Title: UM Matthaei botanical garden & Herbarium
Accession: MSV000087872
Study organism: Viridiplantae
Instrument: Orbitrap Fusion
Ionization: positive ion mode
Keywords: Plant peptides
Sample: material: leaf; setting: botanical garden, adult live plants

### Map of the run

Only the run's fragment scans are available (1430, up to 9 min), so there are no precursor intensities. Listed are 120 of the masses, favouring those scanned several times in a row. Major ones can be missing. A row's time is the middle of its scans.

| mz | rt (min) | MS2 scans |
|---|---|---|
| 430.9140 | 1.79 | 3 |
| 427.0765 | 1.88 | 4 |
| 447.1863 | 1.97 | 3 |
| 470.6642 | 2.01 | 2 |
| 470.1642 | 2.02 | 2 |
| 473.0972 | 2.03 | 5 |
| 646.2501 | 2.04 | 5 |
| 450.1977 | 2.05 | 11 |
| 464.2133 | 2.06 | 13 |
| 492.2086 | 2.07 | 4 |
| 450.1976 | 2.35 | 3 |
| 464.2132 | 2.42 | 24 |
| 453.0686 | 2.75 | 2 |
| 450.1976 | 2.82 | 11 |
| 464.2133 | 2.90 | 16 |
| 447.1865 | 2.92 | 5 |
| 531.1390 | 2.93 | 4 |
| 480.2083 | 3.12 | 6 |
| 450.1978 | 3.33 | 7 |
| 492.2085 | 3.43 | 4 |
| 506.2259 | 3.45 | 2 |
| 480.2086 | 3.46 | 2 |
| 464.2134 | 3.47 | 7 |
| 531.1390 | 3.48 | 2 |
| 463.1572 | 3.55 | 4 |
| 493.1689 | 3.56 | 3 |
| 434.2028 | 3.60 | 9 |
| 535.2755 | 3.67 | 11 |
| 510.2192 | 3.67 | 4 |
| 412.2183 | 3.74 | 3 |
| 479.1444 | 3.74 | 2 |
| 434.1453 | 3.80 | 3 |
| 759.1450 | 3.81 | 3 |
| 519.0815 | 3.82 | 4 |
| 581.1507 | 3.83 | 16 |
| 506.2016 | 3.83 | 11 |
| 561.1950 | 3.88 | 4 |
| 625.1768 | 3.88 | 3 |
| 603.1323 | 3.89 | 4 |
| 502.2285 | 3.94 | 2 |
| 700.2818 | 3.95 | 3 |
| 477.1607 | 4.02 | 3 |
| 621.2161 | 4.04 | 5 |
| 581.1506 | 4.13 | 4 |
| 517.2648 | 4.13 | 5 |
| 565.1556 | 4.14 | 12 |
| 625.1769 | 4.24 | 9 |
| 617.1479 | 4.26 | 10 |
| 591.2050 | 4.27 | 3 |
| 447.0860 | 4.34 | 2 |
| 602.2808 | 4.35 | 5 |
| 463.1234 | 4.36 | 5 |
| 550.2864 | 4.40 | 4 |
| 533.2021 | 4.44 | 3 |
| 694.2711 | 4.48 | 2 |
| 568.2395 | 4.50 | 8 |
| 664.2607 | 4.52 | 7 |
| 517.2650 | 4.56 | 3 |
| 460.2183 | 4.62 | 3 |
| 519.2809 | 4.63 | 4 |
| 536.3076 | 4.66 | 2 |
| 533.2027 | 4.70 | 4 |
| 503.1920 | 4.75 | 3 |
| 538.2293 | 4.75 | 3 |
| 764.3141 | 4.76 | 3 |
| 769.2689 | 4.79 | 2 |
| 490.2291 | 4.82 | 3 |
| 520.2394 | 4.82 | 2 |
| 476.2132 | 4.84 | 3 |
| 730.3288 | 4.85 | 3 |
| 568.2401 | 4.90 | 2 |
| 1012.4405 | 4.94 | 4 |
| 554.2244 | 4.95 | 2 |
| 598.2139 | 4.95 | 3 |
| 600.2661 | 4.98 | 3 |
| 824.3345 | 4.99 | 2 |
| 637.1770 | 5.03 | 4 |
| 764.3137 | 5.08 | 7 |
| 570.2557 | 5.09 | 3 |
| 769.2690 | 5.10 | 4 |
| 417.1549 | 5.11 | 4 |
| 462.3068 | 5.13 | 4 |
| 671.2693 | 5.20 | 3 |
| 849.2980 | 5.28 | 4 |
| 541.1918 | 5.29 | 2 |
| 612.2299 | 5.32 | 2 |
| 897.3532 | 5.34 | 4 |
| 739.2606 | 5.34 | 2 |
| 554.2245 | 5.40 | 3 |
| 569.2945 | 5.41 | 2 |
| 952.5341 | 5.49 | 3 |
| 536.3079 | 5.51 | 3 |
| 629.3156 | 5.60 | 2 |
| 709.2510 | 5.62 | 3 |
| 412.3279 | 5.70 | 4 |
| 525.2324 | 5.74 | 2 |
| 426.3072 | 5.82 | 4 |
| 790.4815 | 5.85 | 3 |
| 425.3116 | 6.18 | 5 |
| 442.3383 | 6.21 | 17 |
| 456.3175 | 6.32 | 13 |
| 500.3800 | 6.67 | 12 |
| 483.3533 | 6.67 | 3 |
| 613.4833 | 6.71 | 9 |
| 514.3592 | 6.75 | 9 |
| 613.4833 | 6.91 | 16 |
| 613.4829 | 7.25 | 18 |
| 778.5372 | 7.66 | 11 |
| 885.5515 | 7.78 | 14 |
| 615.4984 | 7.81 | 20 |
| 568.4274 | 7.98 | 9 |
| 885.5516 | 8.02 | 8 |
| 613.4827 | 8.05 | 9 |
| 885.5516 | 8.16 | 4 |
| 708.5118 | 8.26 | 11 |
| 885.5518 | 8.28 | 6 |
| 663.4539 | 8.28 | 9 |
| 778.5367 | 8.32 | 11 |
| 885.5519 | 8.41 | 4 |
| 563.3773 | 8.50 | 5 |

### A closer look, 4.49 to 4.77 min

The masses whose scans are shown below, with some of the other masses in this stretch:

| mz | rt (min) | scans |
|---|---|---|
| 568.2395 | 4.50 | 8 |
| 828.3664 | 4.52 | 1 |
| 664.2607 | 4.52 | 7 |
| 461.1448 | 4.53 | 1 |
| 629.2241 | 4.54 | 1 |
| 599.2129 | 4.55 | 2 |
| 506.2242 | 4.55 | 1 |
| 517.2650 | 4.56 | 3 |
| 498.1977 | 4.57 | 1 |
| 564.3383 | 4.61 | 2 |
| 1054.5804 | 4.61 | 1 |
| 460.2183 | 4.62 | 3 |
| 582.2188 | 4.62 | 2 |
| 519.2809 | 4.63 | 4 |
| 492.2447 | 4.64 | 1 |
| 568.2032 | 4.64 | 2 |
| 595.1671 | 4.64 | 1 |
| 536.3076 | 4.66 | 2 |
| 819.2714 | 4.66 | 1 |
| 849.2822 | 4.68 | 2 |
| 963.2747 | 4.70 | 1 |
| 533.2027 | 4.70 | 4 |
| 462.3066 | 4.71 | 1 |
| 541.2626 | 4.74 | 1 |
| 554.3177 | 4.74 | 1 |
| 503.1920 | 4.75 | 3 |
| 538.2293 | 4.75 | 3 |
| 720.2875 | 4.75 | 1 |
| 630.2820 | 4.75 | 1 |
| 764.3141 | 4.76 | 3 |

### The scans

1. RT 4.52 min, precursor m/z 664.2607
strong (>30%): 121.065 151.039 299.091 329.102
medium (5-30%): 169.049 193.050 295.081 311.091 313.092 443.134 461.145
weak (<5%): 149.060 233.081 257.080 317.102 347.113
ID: [M+NH4]+ of C32H38O14; a weak lead is CC=C1C(OC2OC(CO)C(O)C(O)C2O)OC=C(C(=O)OCCc2ccc(O)cc2)C1CC(=O)OCCc1ccc(O)c(O)c1 or something close to it.
Fragment ions: 461.145 C23H25O10+; 443.134 C23H23O9+; 329.102 C18H17O6+; 317.102 C17H17O6+; 313.092 C14H17O8+; 311.091 C18H15O5+; 299.091 C17H15O5+; 295.081 C14H15O7+; 193.050 C10H9O4+; 169.049 C8H9O4+; 151.039 C8H7O3+; 121.065 C8H9O+

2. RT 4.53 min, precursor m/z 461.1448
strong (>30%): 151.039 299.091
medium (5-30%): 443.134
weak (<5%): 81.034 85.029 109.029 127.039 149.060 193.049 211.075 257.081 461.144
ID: The ion is C23H25O10+.
Fragment ions: 461.144 precursor; 443.134 C23H23O9+ loss of H2O; 299.091 C17H15O5+; 151.039 C8H7O3+

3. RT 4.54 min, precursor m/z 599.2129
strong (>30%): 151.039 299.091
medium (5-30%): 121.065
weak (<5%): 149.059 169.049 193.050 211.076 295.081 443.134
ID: Ion formula probably C31H35O12+.
Fragment ions: 299.091 C17H15O5+; 295.081 C14H15O7+; 169.049 C8H9O4+; 151.039 C8H7O3+; 149.059 C9H9O2+; 121.065 C8H9O+

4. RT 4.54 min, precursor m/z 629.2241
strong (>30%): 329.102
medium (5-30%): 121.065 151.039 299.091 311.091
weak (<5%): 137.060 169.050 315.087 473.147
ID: Elutes with scan 1, and together they fit one molecule, C32H38O14, as [M+NH4]+ there and [M+H-H2O]+ here. That would make the ion C32H37O13+.
Fragment ions: 329.102 C18H17O6+; 315.087 C17H15O6+; 311.091 C18H15O5+; 299.091 C17H15O5+; 151.039 C8H7O3+; 121.065 C8H9O+

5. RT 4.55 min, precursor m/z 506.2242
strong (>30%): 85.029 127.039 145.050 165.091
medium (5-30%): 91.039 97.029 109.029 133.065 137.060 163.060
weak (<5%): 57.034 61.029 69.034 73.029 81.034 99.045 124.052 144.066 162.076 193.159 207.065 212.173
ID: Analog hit: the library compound | C=CCc1ccc(OC2OC(COC3OC(CO)C(O)C(O)C3O)C(O)C(O)C2O)c(O)c1 | [M+NH4]+ | delta +14.0157 | +CH2. So [M+NH4]+ of C22H32O12. Likely change: one more CH2 (methylated form or homolog).
Fragment ions: 207.065 C11H11O4+; 165.091 C10H13O2+; 163.060 C6H11O5+; 145.050 C6H9O4+; 137.060 C8H9O2+; 133.065 C9H9O+; 127.039 C6H7O3+; 109.029 C6H5O2+; 99.045 C5H7O2+; 97.029 C5H5O2+; 91.039 C3H7O3+; 85.029 C4H5O2+; 81.034 C5H5O+; 73.029 C3H5O2+; 69.034 C4H5O+; 61.029 C2H5O2+; 57.034 C3H5O+

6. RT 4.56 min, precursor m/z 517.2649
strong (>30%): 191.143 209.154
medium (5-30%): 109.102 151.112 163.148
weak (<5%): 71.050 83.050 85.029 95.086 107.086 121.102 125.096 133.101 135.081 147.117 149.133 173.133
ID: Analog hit: Eriojaposide A | CC1=CC(=O)CC(C)(C)C1C=CC(C)OC1OC(COC2OCC(O)C(O)C2O)C(O)C(O)C1O | [M+H]+ | delta +14.0157 | +CH2. That gives C25H40O11 ([M+H]+). Likely change: one more CH2 (methylated form or homolog). The formula is firmer than the structure.
Fragment ions: 209.154 C13H21O2+; 191.143 C13H19O+; 173.133 C13H17+; 163.148 C12H19+; 151.112 C10H15O+; 149.133 C11H17+; 147.117 C11H15+; 135.081 C9H11O+; 133.101 C10H13+; 121.102 C9H13+; 109.102 C8H13+; 107.086 C8H11+; 95.086 C7H11+; 85.029 C4H5O2+; 83.050 C5H7O+

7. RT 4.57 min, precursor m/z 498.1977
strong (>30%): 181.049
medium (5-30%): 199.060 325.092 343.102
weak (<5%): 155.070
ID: Likely formula C23H28O11 ([M+NH4]+, ion C23H32NO11+).
Fragment ions: 343.102 C15H19O9+; 325.092 C15H17O8+; 199.060 C9H11O5+; 181.049 C9H9O4+
Candidates for C23H28O11 [M+NH4]+, with the chance of each: COc1cc(C(=O)OCC2OC(Oc3cc(C)c(O)cc3C)C(O)C(O)C2O)cc(OC)c1O, p=7%; COc1cc(C(=O)OCC2OC(OCCc3ccc(O)cc3)C(O)C(O)C2O)cc(OC)c1O, p=3%; other, p=90%

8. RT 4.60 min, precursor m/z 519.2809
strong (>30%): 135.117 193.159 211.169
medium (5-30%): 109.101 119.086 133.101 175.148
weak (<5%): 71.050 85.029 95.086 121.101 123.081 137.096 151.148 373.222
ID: The ion is C25H43O11+.
Fragment ions: 211.169 C13H23O2+; 193.159 C13H21O+; 175.148 C13H19+; 135.117 C10H15+; 133.101 C10H13+; 119.086 C9H11+; 109.101 C8H13+; 95.086 C7H11+

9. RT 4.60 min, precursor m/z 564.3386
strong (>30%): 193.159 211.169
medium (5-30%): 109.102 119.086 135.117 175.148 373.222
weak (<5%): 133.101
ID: Likely formula C27H46O11 ([M+NH4]+, ion C27H50NO11+).
Fragment ions: 373.222 C19H33O7+; 211.169 C13H23O2+; 193.159 C13H21O+; 175.148 C13H19+; 135.117 C10H15+; 119.086 C9H11+; 109.102 C8H13+

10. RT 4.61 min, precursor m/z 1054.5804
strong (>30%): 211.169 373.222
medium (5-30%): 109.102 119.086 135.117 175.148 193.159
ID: Likely formula C25H42O11 ([2M+NH4]+, ion C50H88NO22+). This ion alone may not settle the call.
Fragment ions: 373.222 C19H33O7+; 211.169 C13H23O2+; 193.159 C13H21O+; 175.148 C13H19+; 135.117 C10H15+; 119.086 C9H11+; 109.102 C8H13+

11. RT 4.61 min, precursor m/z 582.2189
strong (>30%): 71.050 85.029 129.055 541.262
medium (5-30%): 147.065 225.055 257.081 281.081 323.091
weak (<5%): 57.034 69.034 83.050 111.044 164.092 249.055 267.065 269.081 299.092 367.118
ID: Likely formula C27H32O13 ([M+NH4]+, ion C27H36NO13+).
Fragment ions: 299.092 C17H15O5+; 281.081 C17H13O4+; 257.081 C15H13O4+; 225.055 C14H9O3+; 164.092 C6H14NO4+; 147.065 C6H11O4+; 129.055 C6H9O3+; 85.029 C4H5O2+; 71.050 C4H7O+

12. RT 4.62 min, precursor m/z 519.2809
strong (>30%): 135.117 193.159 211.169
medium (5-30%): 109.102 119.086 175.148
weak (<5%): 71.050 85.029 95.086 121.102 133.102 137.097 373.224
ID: Elutes with scan 10, and together they fit one molecule, C25H42O11, as [2M+NH4]+ there and [M+H]+ here. That would make the ion C25H43O11+.
Fragment ions: 211.169 C13H23O2+; 193.159 C13H21O+; 175.148 C13H19+; 135.117 C10H15+; 119.086 C9H11+; 109.102 C8H13+

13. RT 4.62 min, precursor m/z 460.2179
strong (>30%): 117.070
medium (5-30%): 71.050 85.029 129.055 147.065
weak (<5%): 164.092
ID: [M+NH4]+ of C21H30O10; a weak lead is CC1OC(OCC2OC(OCC=Cc3ccccc3)C(O)C(O)C2O)C(O)C(O)C1O or something close to it. Likely class: Fatty Acyls.
Fragment ions: 164.092 C6H14NO4+; 147.065 C6H11O4+; 129.055 C6H9O3+; 117.070 C9H9+; 85.029 C4H5O2+; 71.050 C4H7O+
Candidates for C21H30O10 [M+NH4]+, with the chance of each: CC1OC(OCC2OC(OCC=Cc3ccccc3)C(O)C(O)C2O)C(O)C(O)C1O, p=33%; other, p=67%

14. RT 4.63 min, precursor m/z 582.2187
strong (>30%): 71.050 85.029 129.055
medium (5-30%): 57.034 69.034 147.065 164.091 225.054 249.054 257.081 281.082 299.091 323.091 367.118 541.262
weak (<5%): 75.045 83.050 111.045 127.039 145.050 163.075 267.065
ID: Likely formula C27H32O13 ([M+NH4]+, ion C27H36NO13+).
Fragment ions: 299.091 C17H15O5+; 281.082 C17H13O4+; 257.081 C15H13O4+; 249.054 C16H9O3+; 225.054 C14H9O3+; 164.091 C6H14NO4+; 147.065 C6H11O4+; 129.055 C6H9O3+; 127.039 C6H7O3+; 85.029 C4H5O2+; 75.045 C3H7O2+; 71.050 C4H7O+; 69.034 C4H5O+; 57.034 C3H5O+

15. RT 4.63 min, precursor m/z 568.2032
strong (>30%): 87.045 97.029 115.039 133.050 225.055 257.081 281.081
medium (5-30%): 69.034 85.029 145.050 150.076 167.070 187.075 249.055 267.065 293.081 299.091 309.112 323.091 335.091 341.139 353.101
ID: Likely formula C26H30O13 ([M+NH4]+, ion C26H34NO13+).
Fragment ions: 341.139 C20H21O5+; 309.112 C19H17O4+; 299.091 C17H15O5+; 293.081 C18H13O4+; 281.081 C17H13O4+; 267.065 C16H11O4+; 257.081 C15H13O4+; 249.055 C16H9O3+; 225.055 C14H9O3+; 187.075 C12H11O2+; 167.070 C9H11O3+; 150.076 C5H12NO4+; 145.050 C6H9O4+; 133.050 C5H9O4+; 115.039 C5H7O3+; 97.029 C5H5O2+; 87.045 C4H7O2+; 85.029 C4H5O2+; 69.034 C4H5O+

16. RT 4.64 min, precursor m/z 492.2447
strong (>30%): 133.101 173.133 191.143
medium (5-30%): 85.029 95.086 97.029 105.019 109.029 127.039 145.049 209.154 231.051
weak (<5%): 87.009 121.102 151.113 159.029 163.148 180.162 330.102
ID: Likely formula C22H34O11 ([M+NH4]+, ion C22H38NO11+).
Fragment ions: 209.154 C13H21O2+; 191.143 C13H19O+; 173.133 C13H17+; 163.148 C12H19+; 159.029 C6H7O5+; 145.049 C6H9O4+; 133.101 C10H13+; 127.039 C6H7O3+; 109.029 C6H5O2+; 105.019 C3H5O4+; 97.029 C5H5O2+; 95.086 C7H11+; 87.009 C3H3O3+; 85.029 C4H5O2+

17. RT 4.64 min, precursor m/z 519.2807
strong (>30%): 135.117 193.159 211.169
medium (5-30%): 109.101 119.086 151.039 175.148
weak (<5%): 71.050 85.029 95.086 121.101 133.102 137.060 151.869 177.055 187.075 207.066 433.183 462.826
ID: Comes out with scan 10, and together they fit one molecule, C25H42O11, as [2M+NH4]+ there and [M+H]+ here. So this ion is probably C25H43O11+.
Fragment ions: 211.169 C13H23O2+; 207.066 C11H11O4+; 193.159 C13H21O+; 175.148 C13H19+; 151.039 C8H7O3+; 137.060 C8H9O2+; 135.117 C10H15+; 133.102 C10H13+; 119.086 C9H11+; 109.101 C8H13+

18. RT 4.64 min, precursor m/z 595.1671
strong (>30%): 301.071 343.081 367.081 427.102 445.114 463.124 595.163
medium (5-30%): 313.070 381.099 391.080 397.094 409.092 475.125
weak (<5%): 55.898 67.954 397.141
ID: The ion is C27H31O15+.
Fragment ions: 595.163 precursor; 475.125 C23H23O11+; 463.124 C22H23O11+; 445.114 C22H21O10+; 427.102 C22H19O9+; 367.081 C20H15O7+; 343.081 C18H15O7+; 313.070 C17H13O6+; 301.071 C16H13O6+

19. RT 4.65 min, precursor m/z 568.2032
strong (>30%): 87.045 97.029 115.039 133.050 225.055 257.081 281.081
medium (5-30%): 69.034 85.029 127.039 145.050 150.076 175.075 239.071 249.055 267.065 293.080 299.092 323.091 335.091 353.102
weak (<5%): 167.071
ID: Likely formula C26H30O13 ([M+NH4]+, ion C26H34NO13+).
Fragment ions: 299.092 C17H15O5+; 293.080 C18H13O4+; 281.081 C17H13O4+; 267.065 C16H11O4+; 257.081 C15H13O4+; 249.055 C16H9O3+; 239.071 C15H11O3+; 225.055 C14H9O3+; 175.075 C11H11O2+; 167.071 C9H11O3+; 150.076 C5H12NO4+; 145.050 C6H9O4+; 133.050 C5H9O4+; 127.039 C6H7O3+; 115.039 C5H7O3+; 97.029 C5H5O2+; 87.045 C4H7O2+; 85.029 C4H5O2+; 69.034 C4H5O+

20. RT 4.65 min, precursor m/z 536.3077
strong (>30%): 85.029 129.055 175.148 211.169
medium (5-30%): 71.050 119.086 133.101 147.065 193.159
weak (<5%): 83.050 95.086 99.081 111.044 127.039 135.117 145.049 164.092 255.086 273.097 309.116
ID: Likely formula C25H42O11 ([M+NH4]+, ion C25H46NO11+).
Fragment ions: 211.169 C13H23O2+; 193.159 C13H21O+; 175.148 C13H19+; 164.092 C6H14NO4+; 147.065 C6H11O4+; 133.101 C10H13+; 129.055 C6H9O3+; 119.086 C9H11+; 111.044 C6H7O2+; 85.029 C4H5O2+; 71.050 C4H7O+

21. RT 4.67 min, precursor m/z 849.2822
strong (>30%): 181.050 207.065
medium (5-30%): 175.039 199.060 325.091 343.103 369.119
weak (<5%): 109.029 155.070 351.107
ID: Ion formula probably C40H49O20+.
Fragment ions: 369.119 C17H21O9+; 343.103 C15H19O9+; 325.091 C15H17O8+; 207.065 C11H11O4+; 199.060 C9H11O5+; 181.050 C9H9O4+; 175.039 C10H7O3+

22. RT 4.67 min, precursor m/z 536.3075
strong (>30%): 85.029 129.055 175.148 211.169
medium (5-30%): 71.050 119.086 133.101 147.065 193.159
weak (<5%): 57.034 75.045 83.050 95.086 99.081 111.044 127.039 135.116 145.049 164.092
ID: Likely formula C25H42O11 ([M+NH4]+, ion C25H46NO11+).
Fragment ions: 211.169 C13H23O2+; 193.159 C13H21O+; 175.148 C13H19+; 164.092 C6H14NO4+; 147.065 C6H11O4+; 133.101 C10H13+; 129.055 C6H9O3+; 119.086 C9H11+; 111.044 C6H7O2+; 85.029 C4H5O2+; 71.050 C4H7O+

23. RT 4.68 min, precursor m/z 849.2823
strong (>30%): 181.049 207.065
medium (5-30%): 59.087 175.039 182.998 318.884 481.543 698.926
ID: Ion formula probably C40H49O20+.
Fragment ions: 207.065 C11H11O4+; 181.049 C9H9O4+; 175.039 C10H7O3+

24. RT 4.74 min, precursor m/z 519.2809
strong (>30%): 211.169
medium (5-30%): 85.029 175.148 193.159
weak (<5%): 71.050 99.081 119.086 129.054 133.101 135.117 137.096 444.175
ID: Appears at about the same time as scan 10, and the two masses fit one molecule, C25H42O11, as [2M+NH4]+ there and [M+H]+ here. The ion is then C25H43O11+.
Fragment ions: 211.169 C13H23O2+; 193.159 C13H21O+; 175.148 C13H19+; 99.081 C6H11O+; 85.029 C4H5O2+

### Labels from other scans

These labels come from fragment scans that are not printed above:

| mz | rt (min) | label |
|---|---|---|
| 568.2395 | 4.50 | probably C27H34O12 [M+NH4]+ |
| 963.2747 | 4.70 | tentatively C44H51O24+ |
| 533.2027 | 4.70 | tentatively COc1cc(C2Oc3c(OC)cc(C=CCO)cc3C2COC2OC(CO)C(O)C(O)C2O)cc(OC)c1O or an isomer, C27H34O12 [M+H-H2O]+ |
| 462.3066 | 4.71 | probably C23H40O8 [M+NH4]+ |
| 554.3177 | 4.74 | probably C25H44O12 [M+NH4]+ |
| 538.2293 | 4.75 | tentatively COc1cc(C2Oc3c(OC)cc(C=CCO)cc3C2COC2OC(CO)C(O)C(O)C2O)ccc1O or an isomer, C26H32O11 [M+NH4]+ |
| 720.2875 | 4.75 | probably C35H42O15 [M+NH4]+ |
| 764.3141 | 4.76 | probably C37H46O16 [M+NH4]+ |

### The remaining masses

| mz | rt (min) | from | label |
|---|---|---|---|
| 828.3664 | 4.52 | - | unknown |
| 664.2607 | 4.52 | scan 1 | tentatively CC=C1C(OC2OC(CO)C(O)C(O)C2O)OC=C(C(=O)OCCc2ccc(O)cc2)C1CC(=O)OCCc1ccc(O)c(O)c1 or an isomer, C32H38O14 [M+NH4]+ |
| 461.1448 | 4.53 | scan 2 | C23H25O10+ |
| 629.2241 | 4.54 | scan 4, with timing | probably [M+H-H2O]+ of the molecule that gives 664.2607 (C32H38O14) |
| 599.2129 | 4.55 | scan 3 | tentatively C31H35O12+ |
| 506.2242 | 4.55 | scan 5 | probably C22H32O12 [M+NH4]+ |
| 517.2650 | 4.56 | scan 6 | probably C25H40O11 [M+H]+ |
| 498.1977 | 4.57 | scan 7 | probably C23H28O11 [M+NH4]+ |
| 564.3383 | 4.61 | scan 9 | probably C27H46O11 [M+NH4]+ |
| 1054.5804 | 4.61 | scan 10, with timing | probably [2M+NH4]+ of the molecule that gives 519.2809 (C25H42O11) |
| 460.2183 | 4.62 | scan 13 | tentatively CC1OC(OCC2OC(OCC=Cc3ccccc3)C(O)C(O)C2O)C(O)C(O)C1O or an isomer, C21H30O10 [M+NH4]+ |
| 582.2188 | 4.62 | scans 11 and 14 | probably C27H32O13 [M+NH4]+ |
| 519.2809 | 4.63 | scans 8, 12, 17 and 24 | probably C25H42O11 [M+H]+ |
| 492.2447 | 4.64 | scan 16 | probably C22H34O11 [M+NH4]+ |
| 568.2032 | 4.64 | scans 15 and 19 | probably C26H30O13 [M+NH4]+ |
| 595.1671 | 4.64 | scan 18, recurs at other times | C27H31O15+ (perhaps background, or a peak's tail) |
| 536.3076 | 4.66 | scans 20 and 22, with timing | probably [M+NH4]+ of the molecule that gives 519.2809 (C25H42O11) |
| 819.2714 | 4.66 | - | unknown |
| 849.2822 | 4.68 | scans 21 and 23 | tentatively C40H49O20+ |
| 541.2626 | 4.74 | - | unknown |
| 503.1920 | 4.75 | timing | probably [M+H-H2O]+ of the molecule that gives 538.2293 (C26H32O11) |
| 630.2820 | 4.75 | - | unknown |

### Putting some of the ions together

- At 4.52 min, 2 masses probably come from one molecule, tentatively CC=C1C(OC2OC(CO)C(O)C(O)C2O)OC=C(C(=O)OCCc2ccc(O)cc2)C1CC(=O)OCCc1ccc(O)c(O)c1 or an isomer (C32H38O14): 664.2607 [M+NH4]+ and 629.2241 [M+H-H2O]+.
- At 4.63 min, 3 masses probably come from one molecule, C25H42O11: 519.2809 [M+H]+, 536.3076 [M+NH4]+ and 1054.5804 [2M+NH4]+.
- At 4.75 min, 2 masses probably come from one molecule, tentatively COc1cc(C2Oc3c(OC)cc(C=CCO)cc3C2COC2OC(CO)C(O)C(O)C2O)ccc1O or an isomer (C26H32O11): 538.2293 [M+NH4]+ and 503.1920 [M+H-H2O]+.